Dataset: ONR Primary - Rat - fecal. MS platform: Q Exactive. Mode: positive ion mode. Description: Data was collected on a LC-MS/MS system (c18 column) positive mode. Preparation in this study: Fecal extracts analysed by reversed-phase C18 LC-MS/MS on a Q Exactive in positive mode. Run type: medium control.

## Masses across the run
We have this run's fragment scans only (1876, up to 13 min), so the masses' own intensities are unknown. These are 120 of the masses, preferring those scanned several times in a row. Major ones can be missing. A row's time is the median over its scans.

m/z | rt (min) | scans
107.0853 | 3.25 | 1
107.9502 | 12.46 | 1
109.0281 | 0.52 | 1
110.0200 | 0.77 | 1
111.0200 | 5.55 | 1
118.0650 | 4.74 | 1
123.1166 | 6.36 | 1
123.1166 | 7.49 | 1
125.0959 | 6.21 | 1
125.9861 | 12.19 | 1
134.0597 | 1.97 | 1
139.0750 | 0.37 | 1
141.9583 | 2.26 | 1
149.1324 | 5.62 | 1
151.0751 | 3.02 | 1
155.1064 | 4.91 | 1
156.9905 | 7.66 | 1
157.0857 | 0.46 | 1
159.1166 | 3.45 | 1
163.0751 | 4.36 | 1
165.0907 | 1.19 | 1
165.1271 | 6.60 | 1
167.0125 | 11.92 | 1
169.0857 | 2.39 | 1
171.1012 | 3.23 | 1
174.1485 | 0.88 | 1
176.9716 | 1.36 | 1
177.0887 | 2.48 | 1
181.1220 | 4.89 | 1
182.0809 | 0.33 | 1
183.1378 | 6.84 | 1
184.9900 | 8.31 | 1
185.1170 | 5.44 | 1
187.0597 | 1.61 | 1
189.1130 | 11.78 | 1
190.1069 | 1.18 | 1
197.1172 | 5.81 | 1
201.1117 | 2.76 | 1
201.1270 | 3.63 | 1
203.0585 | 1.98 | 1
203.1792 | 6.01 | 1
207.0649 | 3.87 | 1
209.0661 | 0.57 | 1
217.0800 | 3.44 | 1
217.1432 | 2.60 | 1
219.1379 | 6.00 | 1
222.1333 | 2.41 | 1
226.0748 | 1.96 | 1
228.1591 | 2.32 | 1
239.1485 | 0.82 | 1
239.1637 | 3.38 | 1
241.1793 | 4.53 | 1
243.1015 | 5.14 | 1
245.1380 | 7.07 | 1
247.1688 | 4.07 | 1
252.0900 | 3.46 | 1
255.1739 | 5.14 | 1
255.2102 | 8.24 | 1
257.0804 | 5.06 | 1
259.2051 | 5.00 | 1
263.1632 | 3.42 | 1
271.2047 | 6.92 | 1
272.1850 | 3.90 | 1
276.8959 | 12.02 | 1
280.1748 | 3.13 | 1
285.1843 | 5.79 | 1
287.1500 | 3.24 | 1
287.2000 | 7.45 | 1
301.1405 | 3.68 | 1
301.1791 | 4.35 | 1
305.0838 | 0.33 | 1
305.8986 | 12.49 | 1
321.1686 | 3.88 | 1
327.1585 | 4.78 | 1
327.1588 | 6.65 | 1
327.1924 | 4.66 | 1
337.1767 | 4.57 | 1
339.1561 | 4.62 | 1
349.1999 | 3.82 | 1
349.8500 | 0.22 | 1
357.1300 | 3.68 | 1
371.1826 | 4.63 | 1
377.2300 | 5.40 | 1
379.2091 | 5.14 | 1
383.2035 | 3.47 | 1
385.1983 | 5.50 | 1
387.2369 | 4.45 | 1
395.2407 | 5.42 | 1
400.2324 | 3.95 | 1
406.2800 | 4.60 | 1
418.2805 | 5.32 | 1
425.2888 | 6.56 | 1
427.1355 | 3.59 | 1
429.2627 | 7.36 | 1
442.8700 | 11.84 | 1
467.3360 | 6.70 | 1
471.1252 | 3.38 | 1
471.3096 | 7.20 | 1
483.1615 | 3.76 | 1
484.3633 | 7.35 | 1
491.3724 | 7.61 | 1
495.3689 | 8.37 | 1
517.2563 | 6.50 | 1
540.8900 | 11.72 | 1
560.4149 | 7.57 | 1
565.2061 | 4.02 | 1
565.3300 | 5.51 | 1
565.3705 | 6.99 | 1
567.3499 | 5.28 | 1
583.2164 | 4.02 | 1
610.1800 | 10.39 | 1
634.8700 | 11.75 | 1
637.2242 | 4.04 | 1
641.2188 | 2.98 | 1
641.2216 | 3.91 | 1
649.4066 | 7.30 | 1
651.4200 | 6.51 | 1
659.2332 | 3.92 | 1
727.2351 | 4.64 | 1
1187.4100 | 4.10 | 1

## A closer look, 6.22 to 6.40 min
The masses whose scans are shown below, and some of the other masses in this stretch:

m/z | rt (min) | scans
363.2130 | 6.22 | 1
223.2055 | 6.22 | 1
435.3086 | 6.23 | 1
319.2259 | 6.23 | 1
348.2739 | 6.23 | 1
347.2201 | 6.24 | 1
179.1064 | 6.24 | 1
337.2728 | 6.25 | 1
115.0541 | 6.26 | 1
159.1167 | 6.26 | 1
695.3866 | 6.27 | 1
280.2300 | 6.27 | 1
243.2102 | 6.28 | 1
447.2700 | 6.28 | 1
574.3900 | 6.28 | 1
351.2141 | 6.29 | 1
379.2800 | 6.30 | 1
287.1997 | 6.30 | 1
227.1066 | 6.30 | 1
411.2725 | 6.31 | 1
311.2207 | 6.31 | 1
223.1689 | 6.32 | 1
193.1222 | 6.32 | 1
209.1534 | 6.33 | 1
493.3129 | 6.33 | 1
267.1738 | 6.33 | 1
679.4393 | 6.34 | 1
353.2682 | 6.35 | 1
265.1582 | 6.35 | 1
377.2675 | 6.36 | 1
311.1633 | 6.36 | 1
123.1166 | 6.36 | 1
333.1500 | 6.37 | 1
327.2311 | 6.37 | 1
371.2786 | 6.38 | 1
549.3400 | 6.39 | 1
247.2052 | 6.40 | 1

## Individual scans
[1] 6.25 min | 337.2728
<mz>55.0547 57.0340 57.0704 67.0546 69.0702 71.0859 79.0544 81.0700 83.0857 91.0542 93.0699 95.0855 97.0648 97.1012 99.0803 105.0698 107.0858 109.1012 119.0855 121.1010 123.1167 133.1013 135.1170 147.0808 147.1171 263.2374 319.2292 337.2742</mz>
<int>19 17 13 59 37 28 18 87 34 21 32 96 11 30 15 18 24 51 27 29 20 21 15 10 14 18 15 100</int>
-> Ion formula C21H37O3+; adduct and structure open.
Peak assignments:
55.0547 C4H7+
57.0340 C3H5O+
57.0704 C4H9+
67.0546 C5H7+
69.0702 C5H9+
71.0859 C5H11+
79.0544 C6H7+
81.0700 C6H9+
83.0857 C6H11+
91.0542 C7H7+
93.0699 C7H9+
95.0855 C7H11+
97.0648 C6H9O+
97.1012 C7H13+
99.0803 C6H11O+
105.0698 C8H9+
107.0858 C8H11+
109.1012 C8H13+
119.0855 C9H11+
121.1010 C9H13+
123.1167 C9H15+
133.1013 C10H13+
135.1170 C10H15+
147.0808 C10H11O+
147.1171 C11H15+
263.2374 C18H31O+ (C3H6O2 lost)
337.2742 precursor

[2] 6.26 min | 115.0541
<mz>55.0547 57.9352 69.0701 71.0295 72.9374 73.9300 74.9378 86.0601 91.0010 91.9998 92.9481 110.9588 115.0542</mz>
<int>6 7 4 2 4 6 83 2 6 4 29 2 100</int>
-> No formula scored well. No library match.

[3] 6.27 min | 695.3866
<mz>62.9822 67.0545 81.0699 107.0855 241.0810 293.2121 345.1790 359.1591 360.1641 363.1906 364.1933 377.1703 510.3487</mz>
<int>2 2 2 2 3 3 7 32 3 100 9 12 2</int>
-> Ranked ion formulas (unconfirmed): C37H56N2NaO9+, score 0.19. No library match.

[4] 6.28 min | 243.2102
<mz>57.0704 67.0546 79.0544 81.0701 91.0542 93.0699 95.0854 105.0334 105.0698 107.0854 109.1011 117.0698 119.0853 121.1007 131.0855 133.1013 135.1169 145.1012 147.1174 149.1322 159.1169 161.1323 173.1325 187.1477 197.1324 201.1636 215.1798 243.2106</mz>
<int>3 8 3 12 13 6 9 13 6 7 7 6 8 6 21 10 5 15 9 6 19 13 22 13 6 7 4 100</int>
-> Ion formula C18H27+; adduct and structure open.
Peak assignments:
57.0704 C4H9+
67.0546 C5H7+
79.0544 C6H7+
81.0701 C6H9+
91.0542 C7H7+
93.0699 C7H9+
95.0854 C7H11+
105.0698 C8H9+
107.0854 C8H11+
109.1011 C8H13+
117.0698 C9H9+
119.0853 C9H11+
121.1007 C9H13+
131.0855 C10H11+
133.1013 C10H13+
135.1169 C10H15+
145.1012 C11H13+ (C7H14 lost)
147.1174 C11H15+ (C7H12 lost)
149.1322 C11H17+ (C7H10 lost)
159.1169 C12H15+ (C6H12 lost)
161.1323 C12H17+ (C6H10 lost)
173.1325 C13H17+ (C5H10 lost)
187.1477 C14H19+ (C4H8 lost)
201.1636 C15H21+ (C3H6 lost)
215.1798 C16H23+ (C2H4 lost)
243.2106 precursor
Possible structures for C18H28O [M+H-H2O]+ (probability):
CCC=CCC=CCC=CC=CC(O)CC=CCC (in silico) (4%)
CCC=CCC=CC=CC(O)CC=CCC=CCC (in silico) (3%)
CCC=CCC=CCC=CCC=CC=CC(O)CC (in silico) (3%)
not listed (90%)

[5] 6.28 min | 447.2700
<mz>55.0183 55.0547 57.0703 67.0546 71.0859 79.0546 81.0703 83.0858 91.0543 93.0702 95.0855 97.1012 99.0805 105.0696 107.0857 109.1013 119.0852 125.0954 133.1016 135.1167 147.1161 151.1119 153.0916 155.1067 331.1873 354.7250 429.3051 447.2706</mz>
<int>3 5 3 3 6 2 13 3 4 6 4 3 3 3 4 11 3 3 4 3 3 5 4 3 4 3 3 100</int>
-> Small ions: 155.1067 C9H15O2+, 151.1119 C10H15O+, 135.1167 C10H15+, 133.1016 C10H13+, 119.0852 C9H11+, 109.1013 C8H13+, 107.0857 C8H11+, 105.0696 C8H9+, 99.0805 C6H11O+, 97.1012 C7H13+, 95.0855 C7H11+, 93.0702 C7H9+, 91.0543 C7H7+, 83.0858 C6H11+, 81.0703 C6H9+, 79.0546 C6H7+, 71.0859 C5H11+, 67.0546 C5H7+, 57.0703 C4H9+, 55.0183 C3H3O+. Possible markers: 91.0543 (benzyl or tropylium). No formula scored well. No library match. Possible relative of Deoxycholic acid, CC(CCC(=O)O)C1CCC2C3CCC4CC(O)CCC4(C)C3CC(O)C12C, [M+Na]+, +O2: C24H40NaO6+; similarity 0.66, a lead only.

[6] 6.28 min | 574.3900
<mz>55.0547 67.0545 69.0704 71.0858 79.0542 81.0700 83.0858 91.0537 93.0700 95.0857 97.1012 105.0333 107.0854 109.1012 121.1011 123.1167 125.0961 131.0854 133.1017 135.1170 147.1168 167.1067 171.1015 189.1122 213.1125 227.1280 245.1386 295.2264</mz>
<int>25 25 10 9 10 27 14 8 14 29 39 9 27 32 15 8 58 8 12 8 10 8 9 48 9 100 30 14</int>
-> Small ions: 171.1015 C9H15O3+, 167.1067 C10H15O2+, 147.1168 C11H15+, 135.1170 C10H15+, 131.0854 C10H11+, 125.0961 C8H13O+, 123.1167 C9H15+, 121.1011 C9H13+, 109.1012 C8H13+, 107.0854 C8H11+, 97.1012 C7H13+, 95.0857 C7H11+, 93.0700 C7H9+, 91.0537 C7H7+, 83.0858 C6H11+, 81.0700 C6H9+, 79.0542 C6H7+, 71.0858 C5H11+, 69.0704 C5H9+, 67.0545 C5H7+. No formula scored well. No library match.

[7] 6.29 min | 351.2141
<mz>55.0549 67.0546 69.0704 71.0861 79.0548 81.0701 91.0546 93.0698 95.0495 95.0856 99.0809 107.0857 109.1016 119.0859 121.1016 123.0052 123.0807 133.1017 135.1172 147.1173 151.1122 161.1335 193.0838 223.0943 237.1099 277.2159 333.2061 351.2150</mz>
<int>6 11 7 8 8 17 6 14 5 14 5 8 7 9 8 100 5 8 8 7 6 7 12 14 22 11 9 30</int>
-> Tentative composition C18H32NaO5+.
Peak assignments:
55.0549 C4H7+
67.0546 C5H7+
69.0704 C5H9+
71.0861 C5H11+
79.0548 C6H7+
81.0701 C6H9+
91.0546 C7H7+
93.0698 C7H9+
95.0495 C6H7O+
95.0856 C7H11+
99.0809 C6H11O+
107.0857 C8H11+
109.1016 C8H13+
119.0859 C9H11+
121.1016 C9H13+
123.0052 C4H4NaO3+
123.0807 C8H11O+
133.1017 C10H13+
135.1172 C10H15+
147.1173 C11H15+
151.1122 C10H15O+
193.0838 C9H14NaO3+
223.0943 C10H16NaO4+
237.1099 C11H18NaO4+
277.2159 C18H29O2+
351.2150 precursor

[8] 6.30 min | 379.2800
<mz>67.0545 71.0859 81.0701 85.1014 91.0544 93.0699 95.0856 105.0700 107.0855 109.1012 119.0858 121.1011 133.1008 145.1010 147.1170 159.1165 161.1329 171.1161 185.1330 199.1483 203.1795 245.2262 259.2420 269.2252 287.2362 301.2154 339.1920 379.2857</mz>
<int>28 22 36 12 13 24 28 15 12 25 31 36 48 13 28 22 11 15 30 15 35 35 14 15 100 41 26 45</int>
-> Small ions: 161.1329 C12H17+, 159.1165 C12H15+, 147.1170 C11H15+, 145.1010 C11H13+, 133.1008 C10H13+, 121.1011 C9H13+, 119.0858 C9H11+, 109.1012 C8H13+, 107.0855 C8H11+, 105.0700 C8H9+, 95.0856 C7H11+, 93.0699 C7H9+, 91.0544 C7H7+, 85.1014 C6H13+, 81.0701 C6H9+, 71.0859 C5H11+, 67.0545 C5H7+. No formula scored well. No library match.

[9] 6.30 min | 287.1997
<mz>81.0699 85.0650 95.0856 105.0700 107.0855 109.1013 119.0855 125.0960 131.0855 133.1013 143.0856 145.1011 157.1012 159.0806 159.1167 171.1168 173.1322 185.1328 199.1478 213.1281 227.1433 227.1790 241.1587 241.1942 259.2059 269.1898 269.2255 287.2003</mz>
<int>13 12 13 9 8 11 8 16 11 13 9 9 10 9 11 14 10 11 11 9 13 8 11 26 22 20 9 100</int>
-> Ion formula C19H27O2+; adduct and structure open.
Peak assignments:
81.0699 C6H9+
85.0650 C5H9O+
95.0856 C7H11+
105.0700 C8H9+
107.0855 C8H11+
109.1013 C8H13+
119.0855 C9H11+
125.0960 C8H13O+
131.0855 C10H11+
133.1013 C10H13+
143.0856 C11H11+
145.1011 C11H13+
157.1012 C12H13+
159.0806 C11H11O+
159.1167 C12H15+
171.1168 C13H15+
173.1322 C13H17+
185.1328 C14H17+
199.1478 C15H19+ (C4H8O2 lost)
213.1281 C15H17O+ (C4H10O lost)
227.1433 C16H19O+ (C3H8O lost)
227.1790 C17H23+ (C2H4O2 lost)
241.1587 C17H21O+ (C2H6O lost)
241.1942 C18H25+ (CH2O2 lost)
259.2059 C18H27O+ (CO lost)
269.1898 C19H25O+ (H2O lost)
287.2003 precursor

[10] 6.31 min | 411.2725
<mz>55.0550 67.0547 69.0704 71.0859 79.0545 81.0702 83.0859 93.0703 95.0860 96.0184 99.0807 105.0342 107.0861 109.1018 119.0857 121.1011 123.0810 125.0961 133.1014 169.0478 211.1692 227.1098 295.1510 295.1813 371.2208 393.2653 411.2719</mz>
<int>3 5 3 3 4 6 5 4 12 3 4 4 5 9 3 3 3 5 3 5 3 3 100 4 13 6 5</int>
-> Small ions: 81.0702 C6H9+, 67.0547 C5H7+. No formula scored well. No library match.

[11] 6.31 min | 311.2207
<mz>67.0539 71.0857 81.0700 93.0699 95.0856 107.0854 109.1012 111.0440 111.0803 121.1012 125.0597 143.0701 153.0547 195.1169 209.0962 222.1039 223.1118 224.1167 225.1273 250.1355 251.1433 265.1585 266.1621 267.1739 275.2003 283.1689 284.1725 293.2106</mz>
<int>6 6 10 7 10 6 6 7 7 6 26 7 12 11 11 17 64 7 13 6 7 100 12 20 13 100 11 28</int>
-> Tentative composition C18H31O4+. Much of the strong signal is not assigned to this ion.

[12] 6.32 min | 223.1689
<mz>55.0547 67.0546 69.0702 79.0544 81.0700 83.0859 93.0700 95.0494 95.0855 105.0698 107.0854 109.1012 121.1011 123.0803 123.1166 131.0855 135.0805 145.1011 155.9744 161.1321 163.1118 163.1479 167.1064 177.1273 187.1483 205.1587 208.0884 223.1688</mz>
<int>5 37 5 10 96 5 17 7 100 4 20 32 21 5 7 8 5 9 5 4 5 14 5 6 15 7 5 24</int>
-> Ion formula C14H23O2+; adduct and structure open.
Peak assignments:
55.0547 C4H7+
67.0546 C5H7+
69.0702 C5H9+
79.0544 C6H7+
81.0700 C6H9+
83.0859 C6H11+
93.0700 C7H9+
95.0494 C6H7O+
95.0855 C7H11+
105.0698 C8H9+
107.0854 C8H11+
109.1012 C8H13+
121.1011 C9H13+
123.0803 C8H11O+
123.1166 C9H15+
135.0805 C9H11O+ (C5H12O lost)
145.1011 C11H13+
161.1321 C12H17+ (C2H6O2 lost)
163.1118 C11H15O+ (C3H8O lost)
163.1479 C12H19+ (C2H4O2 lost)
167.1064 C10H15O2+ (C4H8 lost)
177.1273 C12H17O+ (C2H6O lost)
187.1483 C14H19+ (2 H2O lost)
205.1587 C14H21O+ (H2O lost)
223.1688 precursor

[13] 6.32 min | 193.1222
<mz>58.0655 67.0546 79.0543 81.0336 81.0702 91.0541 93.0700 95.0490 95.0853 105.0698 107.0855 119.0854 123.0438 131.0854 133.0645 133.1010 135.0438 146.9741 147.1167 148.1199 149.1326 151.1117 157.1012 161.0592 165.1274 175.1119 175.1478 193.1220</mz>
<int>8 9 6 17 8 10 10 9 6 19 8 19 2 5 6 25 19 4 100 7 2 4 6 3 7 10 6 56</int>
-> Likely formula C12H16O2 ([M+H]+, ion C12H17O2+).
Peak assignments:
67.0546 C5H7+
79.0543 C6H7+
81.0336 C5H5O+
81.0702 C6H9+
91.0541 C7H7+
93.0700 C7H9+
95.0490 C6H7O+ (C6H10O lost)
95.0853 C7H11+ (C5H6O2 lost)
105.0698 C8H9+ (C4H8O2 lost)
107.0855 C8H11+ (C4H6O2 lost)
119.0854 C9H11+ (C3H6O2 lost)
131.0854 C10H11+ (C2H6O2 lost)
133.0645 C9H9O+ (C3H8O lost)
133.1010 C10H13+ (C2H4O2 lost)
135.0438 C8H7O2+ (C4H10 lost)
147.1167 C11H15+ (CH2O2 lost)
151.1117 C10H15O+ (C2H2O lost)
157.1012 C12H13+ (2 H2O lost)
165.1274 C11H17O+ (CO lost)
175.1119 C12H15O+ (H2O lost)
193.1220 precursor
Possible structures for C12H16O2 [M+H]+ (probability):
Senkyunolide A, CCCCC1OC(=O)C2=C1CCC=C2 (20%)
5-methyl-2-oxatricyclo[6.3.1.04,12]dodec-7-en-3-one, CC1CC=C2CCCC3OC(=O)C1C23 (8%)
CCC1(C)C2OC(=O)C3C=CCCC321 (3%)
not listed (69%)

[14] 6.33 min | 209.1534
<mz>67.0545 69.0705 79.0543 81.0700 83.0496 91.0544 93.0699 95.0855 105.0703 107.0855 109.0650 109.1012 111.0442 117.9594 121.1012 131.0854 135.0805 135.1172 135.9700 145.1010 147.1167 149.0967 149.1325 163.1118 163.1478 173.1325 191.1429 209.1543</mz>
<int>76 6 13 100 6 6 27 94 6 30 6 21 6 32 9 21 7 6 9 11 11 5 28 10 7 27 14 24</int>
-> Ion formula C13H21O2+; adduct and structure open.
Peak assignments:
67.0545 C5H7+
69.0705 C5H9+
79.0543 C6H7+
81.0700 C6H9+
83.0496 C5H7O+
91.0544 C7H7+
93.0699 C7H9+
95.0855 C7H11+
105.0703 C8H9+
107.0855 C8H11+
109.0650 C7H9O+
109.1012 C8H13+
111.0442 C6H7O2+ (C7H14 lost)
121.1012 C9H13+ (C4H8O2 lost)
131.0854 C10H11+
135.0805 C9H11O+ (C4H10O lost)
135.1172 C10H15+ (C3H6O2 lost)
145.1010 C11H13+
147.1167 C11H15+ (C2H6O2 lost)
149.0967 C10H13O+ (C3H8O lost)
149.1325 C11H17+ (C2H4O2 lost)
163.1118 C11H15O+ (C2H6O lost)
163.1478 C12H19+ (CH2O2 lost)
173.1325 C13H17+ (2 H2O lost)
191.1429 C13H19O+ (H2O lost)
209.1543 precursor

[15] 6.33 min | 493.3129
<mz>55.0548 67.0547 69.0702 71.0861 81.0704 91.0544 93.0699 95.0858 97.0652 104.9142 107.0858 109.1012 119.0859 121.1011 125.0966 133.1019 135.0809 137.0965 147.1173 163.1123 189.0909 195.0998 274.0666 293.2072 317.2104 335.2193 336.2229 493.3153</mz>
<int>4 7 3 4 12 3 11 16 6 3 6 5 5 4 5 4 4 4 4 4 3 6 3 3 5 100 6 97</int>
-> Small ions: 119.0859 C9H11+, 109.1012 C8H13+, 107.0858 C8H11+, 97.0652 C6H9O+, 95.0858 C7H11+, 93.0699 C7H9+, 81.0704 C6H9+. No formula scored well. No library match.

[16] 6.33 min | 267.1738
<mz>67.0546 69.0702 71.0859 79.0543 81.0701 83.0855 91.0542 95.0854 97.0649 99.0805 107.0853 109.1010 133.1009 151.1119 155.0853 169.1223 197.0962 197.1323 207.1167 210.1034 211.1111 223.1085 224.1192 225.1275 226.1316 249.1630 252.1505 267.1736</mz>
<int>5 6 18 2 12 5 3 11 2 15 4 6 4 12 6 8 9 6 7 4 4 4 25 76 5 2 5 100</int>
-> Ion formula C19H23O+; adduct and structure open.
Peak assignments:
67.0546 C5H7+
69.0702 C5H9+
71.0859 C5H11+
81.0701 C6H9+
83.0855 C6H11+
91.0542 C7H7+
95.0854 C7H11+
99.0805 C6H11O+
107.0853 C8H11+
109.1010 C8H13+
133.1009 C10H13+
151.1119 C10H15O+
155.0853 C12H11+
197.0962 C14H13O+ (C5H10 lost)
197.1323 C15H17+ (C4H6O lost)
207.1167 C16H15+ (C3H8O lost)
211.1111 C15H15O+ (C4H8 lost)
224.1192 C16H16O+•
225.1275 C16H17O+ (C3H6 lost)
267.1736 precursor

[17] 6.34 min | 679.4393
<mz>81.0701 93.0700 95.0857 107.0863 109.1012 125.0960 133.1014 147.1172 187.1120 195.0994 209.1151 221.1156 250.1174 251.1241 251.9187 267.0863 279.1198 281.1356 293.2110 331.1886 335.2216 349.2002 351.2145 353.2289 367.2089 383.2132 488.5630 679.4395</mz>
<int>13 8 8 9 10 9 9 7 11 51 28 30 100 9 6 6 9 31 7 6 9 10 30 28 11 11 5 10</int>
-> Small ions: 147.1172 C11H15+, 133.1014 C10H13+, 125.0960 C8H13O+, 109.1012 C8H13+, 95.0857 C7H11+, 93.0700 C7H9+, 81.0701 C6H9+. No formula scored well. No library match.

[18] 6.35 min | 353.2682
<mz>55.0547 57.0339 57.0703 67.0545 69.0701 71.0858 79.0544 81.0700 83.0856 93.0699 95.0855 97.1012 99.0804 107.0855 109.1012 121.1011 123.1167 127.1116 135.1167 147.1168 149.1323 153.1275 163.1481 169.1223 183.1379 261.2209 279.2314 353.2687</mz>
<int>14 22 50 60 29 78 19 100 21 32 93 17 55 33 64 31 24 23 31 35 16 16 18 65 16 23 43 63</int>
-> Ion formula C21H37O4+; adduct and structure open.
Peak assignments:
55.0547 C4H7+
57.0339 C3H5O+
57.0703 C4H9+
67.0545 C5H7+
69.0701 C5H9+
71.0858 C5H11+
79.0544 C6H7+
81.0700 C6H9+
83.0856 C6H11+
93.0699 C7H9+
95.0855 C7H11+
97.1012 C7H13+
99.0804 C6H11O+
107.0855 C8H11+
109.1012 C8H13+
121.1011 C9H13+
123.1167 C9H15+
127.1116 C8H15O+
135.1167 C10H15+
147.1168 C11H15+
149.1323 C11H17+
153.1275 C10H17O+
163.1481 C12H19+
169.1223 C10H17O2+
183.1379 C11H19O2+
261.2209 C18H29O+ (C3H8O3 lost)
279.2314 C18H31O2+ (C3H6O2 lost)
353.2687 precursor

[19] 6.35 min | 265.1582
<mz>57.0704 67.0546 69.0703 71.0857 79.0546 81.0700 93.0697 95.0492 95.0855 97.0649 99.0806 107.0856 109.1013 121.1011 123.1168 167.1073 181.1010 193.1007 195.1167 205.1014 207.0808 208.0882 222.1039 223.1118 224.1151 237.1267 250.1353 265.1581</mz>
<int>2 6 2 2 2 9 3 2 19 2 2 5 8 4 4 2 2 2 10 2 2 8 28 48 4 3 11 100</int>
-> Ion formula C19H21O+; adduct and structure open.
Peak assignments:
57.0704 C4H9+
67.0546 C5H7+
69.0703 C5H9+
81.0700 C6H9+
93.0697 C7H9+
95.0855 C7H11+
97.0649 C6H9O+
99.0806 C6H11O+
107.0856 C8H11+
109.1013 C8H13+
121.1011 C9H13+
123.1168 C9H15+
181.1010 C14H13+ (C5H8O lost)
193.1007 C15H13+ (C4H8O lost)
195.1167 C15H15+ (C4H6O lost)
205.1014 C16H13+ (C3H8O lost)
207.0808 C15H11O+ (C4H10 lost)
208.0882 C15H12O+•
222.1039 C16H14O+•
223.1118 C16H15O+ (C3H6 lost)
237.1267 C17H17O+ (C2H4 lost)
250.1353 C18H18O+•
265.1581 precursor

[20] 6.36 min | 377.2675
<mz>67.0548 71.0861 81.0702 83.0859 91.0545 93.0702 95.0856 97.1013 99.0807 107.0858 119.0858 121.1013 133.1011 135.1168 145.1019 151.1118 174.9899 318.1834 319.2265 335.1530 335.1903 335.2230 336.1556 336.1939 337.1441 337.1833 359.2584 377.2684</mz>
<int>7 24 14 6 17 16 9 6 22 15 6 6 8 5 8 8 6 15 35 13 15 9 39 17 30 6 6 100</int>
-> Tentative composition C23H37O4+. This ion alone may not settle the call.
Peak assignments:
67.0548 C5H7+
71.0861 C5H11+
81.0702 C6H9+
83.0859 C6H11+
91.0545 C7H7+
93.0702 C7H9+
95.0856 C7H11+
97.1013 C7H13+
99.0807 C6H11O+
107.0858 C8H11+
119.0858 C9H11+
121.1013 C9H13+
133.1011 C10H13+
135.1168 C10H15+
145.1019 C11H13+
151.1118 C10H15O+
319.2265 C20H31O3+ (C3H6O lost)
359.2584 C23H35O3+ (H2O lost)
377.2684 precursor

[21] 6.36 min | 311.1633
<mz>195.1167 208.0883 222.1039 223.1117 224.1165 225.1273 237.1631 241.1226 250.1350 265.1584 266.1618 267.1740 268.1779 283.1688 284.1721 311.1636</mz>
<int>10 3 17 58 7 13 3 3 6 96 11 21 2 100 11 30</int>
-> Ion formula C20H23O3+; adduct and structure open.
Peak assignments:
195.1167 C15H15+
222.1039 C16H14O+•
223.1117 C16H15O+ (C4H8O2 lost)
225.1273 C16H17O+ (C4H6O2 lost)
265.1584 C19H21O+ (CH2O2 lost)
267.1740 C19H23O+ (CO2 lost)
283.1688 C19H23O2+ (CO lost)
311.1636 precursor

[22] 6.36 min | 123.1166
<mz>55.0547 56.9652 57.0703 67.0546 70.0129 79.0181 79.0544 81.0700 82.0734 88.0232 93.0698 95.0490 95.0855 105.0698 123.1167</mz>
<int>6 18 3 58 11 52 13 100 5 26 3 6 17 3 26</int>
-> Tentative composition C9H15+.
Peak assignments:
55.0547 C4H7+ (C5H8 lost)
67.0546 C5H7+ (C4H8 lost)
79.0544 C6H7+ (C3H8 lost)
81.0700 C6H9+ (C3H6 lost)
95.0855 C7H11+ (C2H4 lost)
123.1167 precursor

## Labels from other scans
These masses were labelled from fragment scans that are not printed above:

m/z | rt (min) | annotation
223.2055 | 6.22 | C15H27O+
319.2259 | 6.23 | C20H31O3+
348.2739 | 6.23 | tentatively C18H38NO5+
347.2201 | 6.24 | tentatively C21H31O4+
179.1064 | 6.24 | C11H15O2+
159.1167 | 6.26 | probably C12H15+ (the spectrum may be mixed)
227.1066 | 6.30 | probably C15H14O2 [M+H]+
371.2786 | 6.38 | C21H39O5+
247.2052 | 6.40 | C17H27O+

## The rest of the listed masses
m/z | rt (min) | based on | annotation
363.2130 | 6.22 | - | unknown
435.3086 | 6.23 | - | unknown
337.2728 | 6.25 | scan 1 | C21H37O3+
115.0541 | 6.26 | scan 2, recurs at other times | unknown (perhaps background, or a peak's tail)
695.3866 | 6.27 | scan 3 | unknown
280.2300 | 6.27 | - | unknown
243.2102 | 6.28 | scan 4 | C18H27+
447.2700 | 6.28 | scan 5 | unknown
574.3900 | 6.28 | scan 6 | unknown
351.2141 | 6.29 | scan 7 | tentatively C18H32NaO5+
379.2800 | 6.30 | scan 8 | unknown
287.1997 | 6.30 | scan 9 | C19H27O2+
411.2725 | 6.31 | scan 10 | unknown
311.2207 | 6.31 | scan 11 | tentatively C18H31O4+ (the spectrum may be mixed)
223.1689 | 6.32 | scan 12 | C14H23O2+
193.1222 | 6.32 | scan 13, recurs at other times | probably C12H16O2 [M+H]+ (perhaps background, or a peak's tail)
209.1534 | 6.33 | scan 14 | C13H21O2+
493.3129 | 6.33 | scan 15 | unknown
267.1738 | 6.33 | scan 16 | C19H23O+
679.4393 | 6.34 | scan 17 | unknown
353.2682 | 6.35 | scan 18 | C21H37O4+
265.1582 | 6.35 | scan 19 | C19H21O+
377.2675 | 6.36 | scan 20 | tentatively C23H37O4+
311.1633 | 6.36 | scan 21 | C20H23O3+
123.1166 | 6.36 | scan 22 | tentatively C9H15+
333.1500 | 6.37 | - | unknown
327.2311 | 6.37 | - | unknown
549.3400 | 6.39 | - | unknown